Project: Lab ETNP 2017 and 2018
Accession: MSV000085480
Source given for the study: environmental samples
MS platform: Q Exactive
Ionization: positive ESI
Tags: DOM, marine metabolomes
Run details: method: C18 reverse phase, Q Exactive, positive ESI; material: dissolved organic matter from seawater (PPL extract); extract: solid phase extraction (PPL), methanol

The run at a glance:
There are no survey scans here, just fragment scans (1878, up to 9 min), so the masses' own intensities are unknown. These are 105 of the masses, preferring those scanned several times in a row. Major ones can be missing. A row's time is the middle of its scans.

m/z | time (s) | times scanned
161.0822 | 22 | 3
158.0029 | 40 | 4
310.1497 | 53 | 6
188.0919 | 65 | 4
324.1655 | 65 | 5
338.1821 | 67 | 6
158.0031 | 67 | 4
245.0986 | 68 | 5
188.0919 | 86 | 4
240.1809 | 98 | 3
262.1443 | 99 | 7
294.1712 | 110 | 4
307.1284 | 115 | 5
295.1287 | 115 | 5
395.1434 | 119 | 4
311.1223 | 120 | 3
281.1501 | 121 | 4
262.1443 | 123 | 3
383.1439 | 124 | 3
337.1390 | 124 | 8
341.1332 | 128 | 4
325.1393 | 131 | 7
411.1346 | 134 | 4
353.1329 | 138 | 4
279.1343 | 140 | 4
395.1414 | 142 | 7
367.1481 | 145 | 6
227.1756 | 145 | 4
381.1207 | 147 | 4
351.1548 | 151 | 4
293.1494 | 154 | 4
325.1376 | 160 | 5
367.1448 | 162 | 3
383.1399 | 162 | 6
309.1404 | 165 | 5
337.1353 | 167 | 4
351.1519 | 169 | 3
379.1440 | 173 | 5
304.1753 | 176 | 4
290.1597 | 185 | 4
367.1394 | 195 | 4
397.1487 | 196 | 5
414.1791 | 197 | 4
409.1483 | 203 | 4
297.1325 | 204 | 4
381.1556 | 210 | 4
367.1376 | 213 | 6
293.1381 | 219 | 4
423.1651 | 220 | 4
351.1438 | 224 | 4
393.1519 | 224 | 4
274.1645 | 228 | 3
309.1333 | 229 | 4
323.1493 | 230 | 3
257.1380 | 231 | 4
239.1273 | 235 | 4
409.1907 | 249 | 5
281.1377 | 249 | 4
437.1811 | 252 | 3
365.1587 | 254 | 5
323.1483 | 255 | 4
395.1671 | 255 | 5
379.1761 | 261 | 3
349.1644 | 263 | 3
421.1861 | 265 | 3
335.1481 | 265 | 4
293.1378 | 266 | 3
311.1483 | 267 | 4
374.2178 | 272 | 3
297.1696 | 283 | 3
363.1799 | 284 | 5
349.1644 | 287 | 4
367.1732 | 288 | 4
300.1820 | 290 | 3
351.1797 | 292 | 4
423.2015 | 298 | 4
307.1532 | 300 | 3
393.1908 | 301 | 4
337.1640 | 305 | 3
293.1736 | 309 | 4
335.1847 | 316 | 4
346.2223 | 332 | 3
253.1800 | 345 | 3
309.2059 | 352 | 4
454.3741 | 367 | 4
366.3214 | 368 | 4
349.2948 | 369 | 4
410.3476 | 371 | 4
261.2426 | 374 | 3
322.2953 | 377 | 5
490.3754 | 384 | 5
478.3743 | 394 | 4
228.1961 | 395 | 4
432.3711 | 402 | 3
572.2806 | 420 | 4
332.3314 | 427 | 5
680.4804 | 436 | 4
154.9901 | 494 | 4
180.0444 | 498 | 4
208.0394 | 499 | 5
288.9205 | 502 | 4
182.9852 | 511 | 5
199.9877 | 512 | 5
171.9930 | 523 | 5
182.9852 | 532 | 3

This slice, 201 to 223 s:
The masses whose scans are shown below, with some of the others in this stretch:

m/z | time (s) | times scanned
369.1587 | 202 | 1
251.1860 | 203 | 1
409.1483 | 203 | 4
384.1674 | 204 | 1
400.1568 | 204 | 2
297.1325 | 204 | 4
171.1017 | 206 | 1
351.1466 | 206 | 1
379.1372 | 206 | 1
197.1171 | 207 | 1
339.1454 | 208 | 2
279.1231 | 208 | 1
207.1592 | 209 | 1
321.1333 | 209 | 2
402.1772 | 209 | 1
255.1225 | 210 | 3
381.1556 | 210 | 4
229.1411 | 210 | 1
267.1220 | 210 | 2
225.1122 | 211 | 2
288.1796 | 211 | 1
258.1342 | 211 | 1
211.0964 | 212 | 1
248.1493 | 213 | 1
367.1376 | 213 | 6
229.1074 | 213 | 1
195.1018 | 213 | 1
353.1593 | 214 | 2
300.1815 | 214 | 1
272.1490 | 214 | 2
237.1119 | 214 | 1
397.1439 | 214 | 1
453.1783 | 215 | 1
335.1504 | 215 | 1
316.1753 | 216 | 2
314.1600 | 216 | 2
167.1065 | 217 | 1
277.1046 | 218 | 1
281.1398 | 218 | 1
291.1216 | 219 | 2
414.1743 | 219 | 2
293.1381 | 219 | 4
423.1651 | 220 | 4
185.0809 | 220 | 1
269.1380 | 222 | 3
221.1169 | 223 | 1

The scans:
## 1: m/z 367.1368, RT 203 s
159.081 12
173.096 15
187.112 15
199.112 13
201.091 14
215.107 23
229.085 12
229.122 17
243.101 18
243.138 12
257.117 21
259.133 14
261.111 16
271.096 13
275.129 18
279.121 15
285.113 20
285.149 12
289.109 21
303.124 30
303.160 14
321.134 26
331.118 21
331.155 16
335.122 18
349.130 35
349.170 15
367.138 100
Likely formula C18H22O8 ([M+H]+, ion C18H23O8+). (p = 0.94).
Annotated peaks: 159.081 C11H11O+ | 173.096 C12H13O+ | 187.112 C13H15O+ | 199.112 C14H15O+ | 201.091 C13H13O2+ | 215.107 C14H15O2+ | 229.085 C14H13O3+ | 229.122 C15H17O2+ | 243.101 C15H15O3+ | 243.138 C16H19O2+ | 257.117 C16H17O3+ | 259.133 C16H19O3+ | 261.111 C15H17O4+ | 271.096 C16H15O4+ | 275.129 C16H19O4+ (loss of C2H4O4) | 285.113 C17H17O4+ | 303.124 C17H19O5+ (loss of CH2O2 + H2O) | 321.134 C17H21O6+ (loss of CH2O2) | 331.118 C18H19O6+ (loss of 2 H2O) | 367.138 precursor

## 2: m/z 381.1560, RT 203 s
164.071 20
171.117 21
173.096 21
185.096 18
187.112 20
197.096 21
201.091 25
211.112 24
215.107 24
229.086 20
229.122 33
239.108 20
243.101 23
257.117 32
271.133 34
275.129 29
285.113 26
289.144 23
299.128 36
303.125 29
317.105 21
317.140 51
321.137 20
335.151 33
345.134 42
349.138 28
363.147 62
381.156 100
Likely formula C19H24O8 ([M+H]+, ion C19H25O8+). (p = 0.95).
Annotated peaks: 171.117 C13H15+ | 173.096 C12H13O+ | 185.096 C13H13O+ | 187.112 C13H15O+ | 197.096 C14H13O+ | 201.091 C13H13O2+ | 211.112 C15H15O+ | 215.107 C14H15O2+ | 229.086 C14H13O3+ | 229.122 C15H17O2+ | 239.108 C16H15O2+ | 243.101 C15H15O3+ | 257.117 C16H17O3+ | 271.133 C17H19O3+ | 275.129 C16H19O4+ | 285.113 C17H17O4+ | 289.144 C17H21O4+ (loss of C2H4O4) | 299.128 C18H19O4+ | 317.140 C18H21O5+ (loss of CH2O2 + H2O) | 345.134 C19H21O6+ (loss of 2 H2O) | 381.156 precursor

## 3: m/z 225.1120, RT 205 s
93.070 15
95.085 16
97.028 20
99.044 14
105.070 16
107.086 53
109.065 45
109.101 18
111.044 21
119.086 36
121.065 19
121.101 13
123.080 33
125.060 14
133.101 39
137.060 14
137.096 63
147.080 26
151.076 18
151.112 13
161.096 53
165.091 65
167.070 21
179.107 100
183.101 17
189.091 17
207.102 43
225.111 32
Ion formula C12H17O4+; adduct and structure open. (p = 1.00).
Annotated peaks: 93.070 C7H9+ | 95.085 C7H11+ | 97.028 C5H5O2+ | 99.044 C5H7O2+ | 105.070 C8H9+ | 107.086 C8H11+ | 109.065 C7H9O+ | 109.101 C8H13+ | 111.044 C6H7O2+ | 119.086 C9H11+ | 121.065 C8H9O+ | 125.060 C7H9O2+ | 133.101 C10H13+ (loss of C2H4O4) | 137.060 C8H9O2+ (loss of C4H8O2) | 137.096 C9H13O+ (loss of C3H4O3) | 147.080 C10H11O+ (loss of C2H6O3) | 151.076 C9H11O2+ (loss of C3H6O2) | 151.112 C10H15O+ (loss of C2H2O3) | 161.096 C11H13O+ (loss of CH2O2 + H2O) | 165.091 C10H13O2+ (loss of C2H4O2) | 167.070 C9H11O3+ (loss of C3H6O) | 179.107 C11H15O2+ (loss of CH2O2) | 183.101 C10H15O3+ (loss of C2H2O) | 189.091 C12H13O2+ (loss of 2 H2O) | 207.102 C12H15O3+ (loss of H2O) | 225.111 precursor

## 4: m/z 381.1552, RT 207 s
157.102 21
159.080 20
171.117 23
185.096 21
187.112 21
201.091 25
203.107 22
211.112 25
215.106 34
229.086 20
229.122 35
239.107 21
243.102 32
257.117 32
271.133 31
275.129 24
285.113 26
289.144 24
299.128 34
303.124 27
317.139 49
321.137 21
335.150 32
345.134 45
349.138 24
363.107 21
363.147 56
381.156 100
Likely formula C19H24O8 ([M+H]+, ion C19H25O8+). (p = 0.90).
Annotated peaks: 157.102 C12H13+ | 159.080 C11H11O+ | 171.117 C13H15+ | 185.096 C13H13O+ | 187.112 C13H15O+ | 201.091 C13H13O2+ | 203.107 C13H15O2+ | 211.112 C15H15O+ | 215.106 C14H15O2+ | 229.086 C14H13O3+ | 229.122 C15H17O2+ | 239.107 C16H15O2+ | 243.102 C15H15O3+ | 257.117 C16H17O3+ | 271.133 C17H19O3+ | 275.129 C16H19O4+ | 285.113 C17H17O4+ | 289.144 C17H21O4+ (loss of C2H4O4) | 299.128 C18H19O4+ | 317.139 C18H21O5+ (loss of CH2O2 + H2O) | 335.150 C18H23O6+ (loss of CH2O2) | 345.134 C19H21O6+ (loss of 2 H2O) | 381.156 precursor

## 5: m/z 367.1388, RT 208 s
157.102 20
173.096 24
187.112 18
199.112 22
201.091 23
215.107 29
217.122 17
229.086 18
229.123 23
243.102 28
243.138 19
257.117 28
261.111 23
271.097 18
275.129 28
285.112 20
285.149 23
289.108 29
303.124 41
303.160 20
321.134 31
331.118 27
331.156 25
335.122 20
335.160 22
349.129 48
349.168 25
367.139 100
Ion formula C18H23O8+; adduct and structure open. (p = 1.00).
Annotated peaks: 157.102 C12H13+ | 173.096 C12H13O+ | 187.112 C13H15O+ | 199.112 C14H15O+ | 201.091 C13H13O2+ | 215.107 C14H15O2+ | 217.122 C14H17O2+ | 229.086 C14H13O3+ | 229.123 C15H17O2+ | 243.102 C15H15O3+ | 243.138 C16H19O2+ | 257.117 C16H17O3+ | 261.111 C15H17O4+ | 271.097 C16H15O4+ | 275.129 C16H19O4+ (loss of C2H4O4) | 285.112 C17H17O4+ | 289.108 C16H17O5+ (loss of C2H6O3) | 303.124 C17H19O5+ (loss of CH2O2 + H2O) | 321.134 C17H21O6+ (loss of CH2O2) | 331.118 C18H19O6+ (loss of 2 H2O) | 349.129 C18H21O7+ (loss of H2O) | 367.139 precursor

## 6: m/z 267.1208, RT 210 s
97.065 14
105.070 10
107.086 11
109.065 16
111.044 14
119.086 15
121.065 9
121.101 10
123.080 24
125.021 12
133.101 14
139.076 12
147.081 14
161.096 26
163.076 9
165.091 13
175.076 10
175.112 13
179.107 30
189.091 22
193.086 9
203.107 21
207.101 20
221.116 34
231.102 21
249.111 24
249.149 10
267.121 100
Tentative composition C12H20NaO5+. (p = 0.61).
Annotated peaks: 97.065 C6H9O+ | 105.070 C8H9+ | 107.086 C8H11+ | 109.065 C7H9O+ | 111.044 C6H7O2+ | 119.086 C9H11+ | 121.065 C8H9O+ | 125.021 C4H6NaO3+ | 133.101 C10H13+ | 139.076 C8H11O2+ | 147.081 C10H11O+ | 161.096 C11H13O+ | 163.076 C10H11O2+ | 165.091 C10H13O2+ | 175.076 C11H11O2+ | 175.112 C12H15O+ | 179.107 C11H15O2+ | 189.091 C12H13O2+ | 193.086 C11H13O3+ | 207.101 C12H15O3+ | 249.111 C12H18NaO4+ (loss of H2O) | 267.121 precursor

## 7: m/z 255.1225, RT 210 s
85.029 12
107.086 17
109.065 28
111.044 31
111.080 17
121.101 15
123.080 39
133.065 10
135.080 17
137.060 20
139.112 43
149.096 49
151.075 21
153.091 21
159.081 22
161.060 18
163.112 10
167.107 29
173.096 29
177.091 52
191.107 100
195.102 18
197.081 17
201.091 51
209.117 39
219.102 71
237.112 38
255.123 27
Ion formula C13H19O5+; adduct and structure open. (p = 1.00).
Annotated peaks: 85.029 C4H5O2+ | 107.086 C8H11+ | 109.065 C7H9O+ | 111.044 C6H7O2+ | 111.080 C7H11O+ | 133.065 C9H9O+ | 135.080 C9H11O+ | 137.060 C8H9O2+ | 139.112 C9H15O+ | 149.096 C10H13O+ | 151.075 C9H11O2+ | 153.091 C9H13O2+ | 159.081 C11H11O+ | 161.060 C10H9O2+ | 163.112 C11H15O+ (loss of C2H4O4) | 167.107 C10H15O2+ (loss of C3H4O3) | 173.096 C12H13O+ | 177.091 C11H13O2+ (loss of C2H6O3) | 191.107 C12H15O2+ (loss of CH2O2 + H2O) | 195.102 C11H15O3+ (loss of C2H4O2) | 197.081 C10H13O4+ (loss of C3H6O) | 201.091 C13H13O2+ (loss of 3 H2O) | 209.117 C12H17O3+ (loss of CH2O2) | 219.102 C13H15O3+ (loss of 2 H2O) | 237.112 C13H17O4+ (loss of H2O) | 255.123 precursor

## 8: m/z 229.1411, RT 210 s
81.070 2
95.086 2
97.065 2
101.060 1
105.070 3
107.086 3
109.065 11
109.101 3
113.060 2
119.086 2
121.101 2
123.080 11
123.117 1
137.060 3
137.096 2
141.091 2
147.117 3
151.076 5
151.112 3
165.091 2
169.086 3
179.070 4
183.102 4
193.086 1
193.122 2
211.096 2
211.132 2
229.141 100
Likely formula C10H22O4 ([M+Na]+, ion C10H22NaO4+). (p = 0.92). Likely class: Organooxygen compounds. This ion alone may not settle the call.
Annotated peaks: 81.070 C6H9+ | 95.086 C7H11+ | 97.065 C6H9O+ | 101.060 C5H9O2+ | 105.070 C8H9+ | 107.086 C8H11+ | 109.065 C7H9O+ | 109.101 C8H13+ | 113.060 C6H9O2+ | 119.086 C9H11+ | 123.117 C9H15+ | 137.096 C9H13O+ | 141.091 C8H13O2+ | 151.112 C10H15O+ | 229.141 precursor

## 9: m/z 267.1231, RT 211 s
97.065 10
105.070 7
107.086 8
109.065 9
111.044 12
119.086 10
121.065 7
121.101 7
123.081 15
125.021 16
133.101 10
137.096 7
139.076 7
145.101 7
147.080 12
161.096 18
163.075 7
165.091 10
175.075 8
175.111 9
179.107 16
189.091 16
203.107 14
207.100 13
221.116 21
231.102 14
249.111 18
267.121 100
Neutral losses: 2 H2O to 231.102, CH2O2 + H2O to 203.107, C6H10O4 to 121.065, C6H10O5 to 105.070. Fragments with one fitting formula: 145.101 C11H13+, 137.096 C9H13O+, 133.101 C10H13+, 121.065 C8H9O+, 119.086 C9H11+, 111.044 C6H7O2+, 109.065 C7H9O+, 107.086 C8H11+, 105.070 C8H9+, 97.065 C6H9O+.

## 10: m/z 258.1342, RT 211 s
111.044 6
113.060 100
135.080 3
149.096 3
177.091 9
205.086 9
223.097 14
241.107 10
Likely formula C12H16O5 ([M+NH4]+, ion C12H20NO5+). (p = 0.98).
Annotated peaks: 111.044 C6H7O2+ | 113.060 C6H9O2+ | 177.091 C11H13O2+ | 205.086 C12H13O3+ (loss of 2 H2O + NH3) | 223.097 C12H15O4+ (loss of H2O + NH3) | 241.107 C12H17O5+ (loss of NH3)

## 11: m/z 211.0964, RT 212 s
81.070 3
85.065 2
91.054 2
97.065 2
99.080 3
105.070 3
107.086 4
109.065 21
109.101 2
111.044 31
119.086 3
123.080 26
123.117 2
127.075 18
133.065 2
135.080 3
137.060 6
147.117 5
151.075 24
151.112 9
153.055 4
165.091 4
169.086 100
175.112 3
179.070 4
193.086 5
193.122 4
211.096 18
Ion formula C11H15O4+; adduct and structure open. (p = 1.00).
Annotated peaks: 107.086 C8H11+ | 109.065 C7H9O+ | 111.044 C6H7O2+ | 127.075 C7H11O2+ (loss of C4H4O2) | 137.060 C8H9O2+ (loss of C3H6O2) | 151.075 C9H11O2+ (loss of C2H4O2) | 169.086 C9H13O3+ (loss of C2H2O) | 193.086 C11H13O3+ (loss of H2O) | 211.096 precursor

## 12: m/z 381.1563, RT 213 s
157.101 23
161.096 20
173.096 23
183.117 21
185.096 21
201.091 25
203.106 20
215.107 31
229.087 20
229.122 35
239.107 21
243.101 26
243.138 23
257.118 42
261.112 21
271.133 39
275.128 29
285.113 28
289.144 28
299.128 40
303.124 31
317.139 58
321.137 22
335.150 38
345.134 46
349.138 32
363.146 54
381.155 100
Likely formula C19H24O8 ([M+H]+, ion C19H25O8+). (p = 0.91).
Annotated peaks: 157.101 C12H13+ | 161.096 C11H13O+ | 173.096 C12H13O+ | 183.117 C14H15+ | 185.096 C13H13O+ | 201.091 C13H13O2+ | 203.106 C13H15O2+ | 215.107 C14H15O2+ | 229.087 C14H13O3+ | 229.122 C15H17O2+ | 239.107 C16H15O2+ | 243.101 C15H15O3+ | 243.138 C16H19O2+ | 257.118 C16H17O3+ | 261.112 C15H17O4+ | 271.133 C17H19O3+ | 275.128 C16H19O4+ | 285.113 C17H17O4+ | 289.144 C17H21O4+ (loss of C2H4O4) | 299.128 C18H19O4+ | 303.124 C17H19O5+ (loss of C2H6O3) | 317.139 C18H21O5+ (loss of CH2O2 + H2O) | 335.150 C18H23O6+ (loss of CH2O2) | 345.134 C19H21O6+ (loss of 2 H2O) | 381.155 precursor

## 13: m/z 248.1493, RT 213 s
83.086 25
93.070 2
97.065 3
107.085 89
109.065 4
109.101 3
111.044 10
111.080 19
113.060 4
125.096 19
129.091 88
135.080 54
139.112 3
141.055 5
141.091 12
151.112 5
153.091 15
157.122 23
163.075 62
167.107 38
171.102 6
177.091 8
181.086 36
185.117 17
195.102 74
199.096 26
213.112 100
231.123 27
Ion formula C11H22NO5+; adduct and structure open. (p = 1.00).
Annotated peaks: 83.086 C6H11+ | 107.085 C8H11+ | 109.065 C7H9O+ | 111.044 C6H7O2+ | 111.080 C7H11O+ | 125.096 C8H13O+ | 129.091 C7H13O2+ | 135.080 C9H11O+ | 141.091 C8H13O2+ | 151.112 C10H15O+ | 153.091 C9H13O2+ | 157.122 C9H17O2+ (loss of C2H5NO3) | 163.075 C10H11O2+ | 167.107 C10H15O2+ | 171.102 C9H15O3+ (loss of C2H7NO2) | 177.091 C11H13O2+ | 181.086 C10H13O3+ | 185.117 C10H17O3+ (loss of CH5NO2) | 195.102 C11H15O3+ (loss of 2 H2O + NH3) | 199.096 C10H15O4+ | 213.112 C11H17O4+ (loss of H2O + NH3) | 231.123 C11H19O5+ (loss of NH3)

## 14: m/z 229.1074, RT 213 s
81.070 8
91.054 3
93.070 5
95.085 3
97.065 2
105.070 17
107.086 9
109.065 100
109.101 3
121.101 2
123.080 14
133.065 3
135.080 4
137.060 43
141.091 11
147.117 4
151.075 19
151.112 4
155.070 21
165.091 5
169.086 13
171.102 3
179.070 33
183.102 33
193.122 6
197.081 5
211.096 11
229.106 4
Likely formula C11H16O5 ([M+H]+, ion C11H17O5+). (p = 0.90).
Annotated peaks: 81.070 C6H9+ | 93.070 C7H9+ | 105.070 C8H9+ | 107.086 C8H11+ | 109.065 C7H9O+ | 137.060 C8H9O2+ (loss of C3H8O3) | 141.091 C8H13O2+ (loss of C3H4O3) | 151.075 C9H11O2+ (loss of C2H6O3) | 155.070 C8H11O3+ (loss of C3H6O2) | 165.091 C10H13O2+ (loss of CH2O2 + H2O) | 169.086 C9H13O3+ (loss of C2H4O2) | 179.070 C10H11O3+ | 183.102 C10H15O3+ (loss of CH2O2) | 197.081 C10H13O4+ (loss of CH4O) | 211.096 C11H15O4+ (loss of H2O) | 229.106 precursor

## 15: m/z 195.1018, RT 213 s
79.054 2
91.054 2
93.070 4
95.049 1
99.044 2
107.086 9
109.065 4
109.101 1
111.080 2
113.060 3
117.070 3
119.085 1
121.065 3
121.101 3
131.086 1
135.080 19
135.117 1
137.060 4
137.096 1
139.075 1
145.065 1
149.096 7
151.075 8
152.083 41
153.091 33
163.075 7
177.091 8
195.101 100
Ion formula C11H15O3+; adduct and structure open. (p = 1.00).
Annotated peaks: 79.054 C6H7+ | 93.070 C7H9+ | 99.044 C5H7O2+ (loss of C6H8O) | 107.086 C8H11+ (loss of C3H4O3) | 109.065 C7H9O+ (loss of C4H6O2) | 111.080 C7H11O+ (loss of C4H4O2) | 113.060 C6H9O2+ (loss of C5H6O) | 117.070 C9H9+ (loss of C2H6O3) | 121.065 C8H9O+ (loss of C3H6O2) | 135.080 C9H11O+ (loss of C2H4O2) | 137.060 C8H9O2+ (loss of C3H6O) | 149.096 C10H13O+ (loss of CH2O2) | 151.075 C9H11O2+ (loss of C2H4O) | 152.083 C9H12O2+• | 153.091 C9H13O2+ (loss of C2H2O) | 163.075 C10H11O2+ (loss of CH4O) | 177.091 C11H13O2+ (loss of H2O) | 195.101 precursor

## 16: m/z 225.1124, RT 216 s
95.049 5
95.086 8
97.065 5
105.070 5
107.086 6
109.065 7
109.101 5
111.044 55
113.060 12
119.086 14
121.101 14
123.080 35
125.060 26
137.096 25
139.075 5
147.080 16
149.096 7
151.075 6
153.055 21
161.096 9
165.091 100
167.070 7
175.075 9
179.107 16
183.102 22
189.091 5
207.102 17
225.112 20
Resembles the [M+H-H2O]+ spectrum of methyl 2-ethyl-4-[(3R,4R,5S)-5-hydroxy-4,5-dimethyl-2-oxooxolan-3-yl]-2-methyl-3-oxobutanoate (CCC(C)(C(=O)CC1C(=O)OC(C)(O)C1C)C(=O)OC, m/z 269.1384); the precursor differs by -C2H4O. That gives C12H17O4+. The formula is firmer than the structure.
Annotated peaks: 95.086 C7H11+ | 97.065 C6H9O+ | 105.070 C8H9+ | 109.065 C7H9O+ | 109.101 C8H13+ | 111.044 C6H7O2+ | 119.086 C9H11+ | 125.060 C7H9O2+ | 137.096 C9H13O+ (loss of C3H4O3) | 147.080 C10H11O+ (loss of C2H6O3) | 149.096 C10H13O+ (loss of C2H4O3) | 153.055 C8H9O3+ (loss of C4H8O) | 165.091 C10H13O2+ (loss of C2H4O2) | 167.070 C9H11O3+ (loss of C3H6O) | 175.075 C11H11O2+ | 179.107 C11H15O2+ (loss of CH2O2) | 183.102 C10H15O3+ (loss of C2H2O) | 207.102 C12H15O3+ (loss of H2O) | 225.112 precursor

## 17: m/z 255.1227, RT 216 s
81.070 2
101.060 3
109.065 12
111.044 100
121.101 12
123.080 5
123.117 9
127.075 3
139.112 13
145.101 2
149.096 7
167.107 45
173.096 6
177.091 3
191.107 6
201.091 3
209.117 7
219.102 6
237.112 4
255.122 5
Ion formula C13H19O5+; adduct and structure open. (p = 0.99).
Annotated peaks: 109.065 C7H9O+ | 111.044 C6H7O2+ | 123.117 C9H15+ | 139.112 C9H15O+ | 149.096 C10H13O+ | 167.107 C10H15O2+ (loss of C3H4O3) | 173.096 C12H13O+ | 191.107 C12H15O2+ (loss of CH2O2 + H2O) | 209.117 C12H17O3+ (loss of CH2O2) | 219.102 C13H15O3+ (loss of 2 H2O) | 237.112 C13H17O4+ (loss of H2O) | 255.122 precursor

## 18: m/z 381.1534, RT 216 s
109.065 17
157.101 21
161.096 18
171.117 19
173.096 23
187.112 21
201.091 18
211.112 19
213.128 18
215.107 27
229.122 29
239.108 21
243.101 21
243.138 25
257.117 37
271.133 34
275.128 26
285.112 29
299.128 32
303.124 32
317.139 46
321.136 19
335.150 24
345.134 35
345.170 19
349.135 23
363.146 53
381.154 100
Likely formula C19H24O8 ([M+H]+, ion C19H25O8+). (p = 0.90).
Annotated peaks: 109.065 C7H9O+ | 157.101 C12H13+ | 161.096 C11H13O+ | 171.117 C13H15+ | 173.096 C12H13O+ | 187.112 C13H15O+ | 201.091 C13H13O2+ | 211.112 C15H15O+ | 213.128 C15H17O+ | 215.107 C14H15O2+ | 229.122 C15H17O2+ | 239.108 C16H15O2+ | 243.101 C15H15O3+ | 243.138 C16H19O2+ | 257.117 C16H17O3+ | 271.133 C17H19O3+ | 275.128 C16H19O4+ | 285.112 C17H17O4+ | 299.128 C18H19O4+ | 303.124 C17H19O5+ (loss of C2H6O3) | 317.139 C18H21O5+ (loss of CH2O2 + H2O) | 335.150 C18H23O6+ (loss of CH2O2) | 345.134 C19H21O6+ (loss of 2 H2O) | 363.146 C19H23O7+ (loss of H2O) | 381.154 precursor

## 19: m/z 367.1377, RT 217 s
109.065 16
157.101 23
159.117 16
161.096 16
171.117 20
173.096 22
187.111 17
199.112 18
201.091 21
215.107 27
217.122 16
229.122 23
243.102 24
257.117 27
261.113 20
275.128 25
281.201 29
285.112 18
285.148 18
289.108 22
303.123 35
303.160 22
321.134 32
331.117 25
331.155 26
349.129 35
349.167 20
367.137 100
Tentative composition C18H23O8+. (p = 0.78).
Annotated peaks: 109.065 C7H9O+ | 157.101 C12H13+ | 159.117 C12H15+ | 161.096 C11H13O+ | 171.117 C13H15+ | 173.096 C12H13O+ | 187.111 C13H15O+ | 199.112 C14H15O+ | 201.091 C13H13O2+ | 215.107 C14H15O2+ | 217.122 C14H17O2+ | 229.122 C15H17O2+ | 243.102 C15H15O3+ | 257.117 C16H17O3+ | 261.113 C15H17O4+ | 275.128 C16H19O4+ (loss of C2H4O4) | 285.112 C17H17O4+ | 289.108 C16H17O5+ (loss of C2H6O3) | 303.123 C17H19O5+ (loss of CH2O2 + H2O) | 321.134 C17H21O6+ (loss of CH2O2) | 331.117 C18H19O6+ (loss of 2 H2O) | 349.129 C18H21O7+ (loss of H2O) | 367.137 precursor

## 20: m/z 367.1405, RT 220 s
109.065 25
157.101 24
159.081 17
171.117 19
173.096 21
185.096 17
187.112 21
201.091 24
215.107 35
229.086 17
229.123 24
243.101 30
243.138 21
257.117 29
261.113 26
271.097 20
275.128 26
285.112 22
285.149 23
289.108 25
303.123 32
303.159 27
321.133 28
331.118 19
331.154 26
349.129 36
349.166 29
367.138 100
Likely formula C18H22O8 ([M+H]+, ion C18H23O8+). (p = 0.93).
Annotated peaks: 109.065 C7H9O+ | 157.101 C12H13+ | 159.081 C11H11O+ | 171.117 C13H15+ | 173.096 C12H13O+ | 185.096 C13H13O+ | 187.112 C13H15O+ | 201.091 C13H13O2+ | 215.107 C14H15O2+ | 229.086 C14H13O3+ | 229.123 C15H17O2+ | 243.101 C15H15O3+ | 243.138 C16H19O2+ | 257.117 C16H17O3+ | 261.113 C15H17O4+ | 271.097 C16H15O4+ | 275.128 C16H19O4+ (loss of C2H4O4) | 285.112 C17H17O4+ | 289.108 C16H17O5+ (loss of C2H6O3) | 303.123 C17H19O5+ (loss of CH2O2 + H2O) | 321.133 C17H21O6+ (loss of CH2O2) | 331.118 C18H19O6+ (loss of 2 H2O) | 349.129 C18H21O7+ (loss of H2O) | 367.138 precursor

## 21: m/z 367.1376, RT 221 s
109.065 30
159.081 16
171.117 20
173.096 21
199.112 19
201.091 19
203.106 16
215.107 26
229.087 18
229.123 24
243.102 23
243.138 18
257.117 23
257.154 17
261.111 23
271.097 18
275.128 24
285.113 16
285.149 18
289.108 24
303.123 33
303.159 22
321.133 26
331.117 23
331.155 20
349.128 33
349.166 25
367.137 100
Likely formula C18H22O8 ([M+H]+, ion C18H23O8+). (p = 0.89).
Annotated peaks: 109.065 C7H9O+ | 159.081 C11H11O+ | 171.117 C13H15+ | 173.096 C12H13O+ | 199.112 C14H15O+ | 201.091 C13H13O2+ | 203.106 C13H15O2+ | 215.107 C14H15O2+ | 229.087 C14H13O3+ | 229.123 C15H17O2+ | 243.102 C15H15O3+ | 243.138 C16H19O2+ | 257.117 C16H17O3+ | 261.111 C15H17O4+ | 271.097 C16H15O4+ | 275.128 C16H19O4+ (loss of C2H4O4) | 285.113 C17H17O4+ | 289.108 C16H17O5+ (loss of C2H6O3) | 303.123 C17H19O5+ (loss of CH2O2 + H2O) | 321.133 C17H21O6+ (loss of CH2O2) | 331.117 C18H19O6+ (loss of 2 H2O) | 349.128 C18H21O7+ (loss of H2O) | 367.137 precursor

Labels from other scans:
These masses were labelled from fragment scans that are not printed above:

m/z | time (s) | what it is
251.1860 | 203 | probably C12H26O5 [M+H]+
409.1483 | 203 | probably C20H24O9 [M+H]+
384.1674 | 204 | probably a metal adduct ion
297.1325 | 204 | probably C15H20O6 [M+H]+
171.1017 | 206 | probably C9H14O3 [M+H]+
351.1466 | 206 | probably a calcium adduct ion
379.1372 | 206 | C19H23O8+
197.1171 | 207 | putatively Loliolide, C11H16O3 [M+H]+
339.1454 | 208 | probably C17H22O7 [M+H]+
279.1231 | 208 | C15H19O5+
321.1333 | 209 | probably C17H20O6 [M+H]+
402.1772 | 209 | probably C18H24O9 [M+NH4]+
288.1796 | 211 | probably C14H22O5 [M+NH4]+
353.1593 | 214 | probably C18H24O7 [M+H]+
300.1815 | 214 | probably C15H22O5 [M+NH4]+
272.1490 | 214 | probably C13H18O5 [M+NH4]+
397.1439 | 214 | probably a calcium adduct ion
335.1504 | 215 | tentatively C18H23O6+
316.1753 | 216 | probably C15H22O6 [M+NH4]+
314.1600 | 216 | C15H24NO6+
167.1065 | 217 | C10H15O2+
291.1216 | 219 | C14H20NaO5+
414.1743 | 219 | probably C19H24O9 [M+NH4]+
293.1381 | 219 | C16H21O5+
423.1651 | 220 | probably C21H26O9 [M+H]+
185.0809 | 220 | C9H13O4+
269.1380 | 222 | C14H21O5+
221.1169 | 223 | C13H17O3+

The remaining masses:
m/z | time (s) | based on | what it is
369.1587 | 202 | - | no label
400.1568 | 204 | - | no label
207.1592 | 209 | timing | probably [M+H]+ of the molecule that gives 229.1411 (C10H22O4)
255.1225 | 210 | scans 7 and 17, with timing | probably [M+H]+ of the molecule that gives 272.1490 (C13H18O5)
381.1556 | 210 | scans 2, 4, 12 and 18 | probably C19H24O8 [M+H]+
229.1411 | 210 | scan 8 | probably C10H22O4 [M+Na]+
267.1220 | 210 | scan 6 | tentatively C12H20NaO5+
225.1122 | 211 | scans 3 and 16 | C12H17O4+
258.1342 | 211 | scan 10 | probably C12H16O5 [M+NH4]+
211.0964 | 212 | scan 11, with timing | probably [M+H-H2O]+ of the molecule that gives 229.1074 (C11H16O5)
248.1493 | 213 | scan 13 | C11H22NO5+
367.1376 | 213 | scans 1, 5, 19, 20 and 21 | probably C18H22O8 [M+H]+
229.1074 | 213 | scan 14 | probably C11H16O5 [M+H]+
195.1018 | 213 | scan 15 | C11H15O3+
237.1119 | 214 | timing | probably [M+H-H2O]+ of the molecule that gives 272.1490 (C13H18O5)
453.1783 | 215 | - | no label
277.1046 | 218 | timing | probably [M+Na]+ of the molecule that gives 272.1490 (C13H18O5)
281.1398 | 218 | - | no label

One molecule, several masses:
- At 210 s, 2 masses probably come from one molecule, C10H22O4: 229.1411 [M+Na]+ and 207.1592 [M+H]+.
- At 213 s, 2 masses probably come from one molecule, C11H16O5: 229.1074 [M+H]+ and 211.0964 [M+H-H2O]+.
- At 214 s, 4 masses probably come from one molecule, C13H18O5: 272.1490 [M+NH4]+, 255.1225 [M+H]+, 277.1046 [M+Na]+ and 237.1119 [M+H-H2O]+.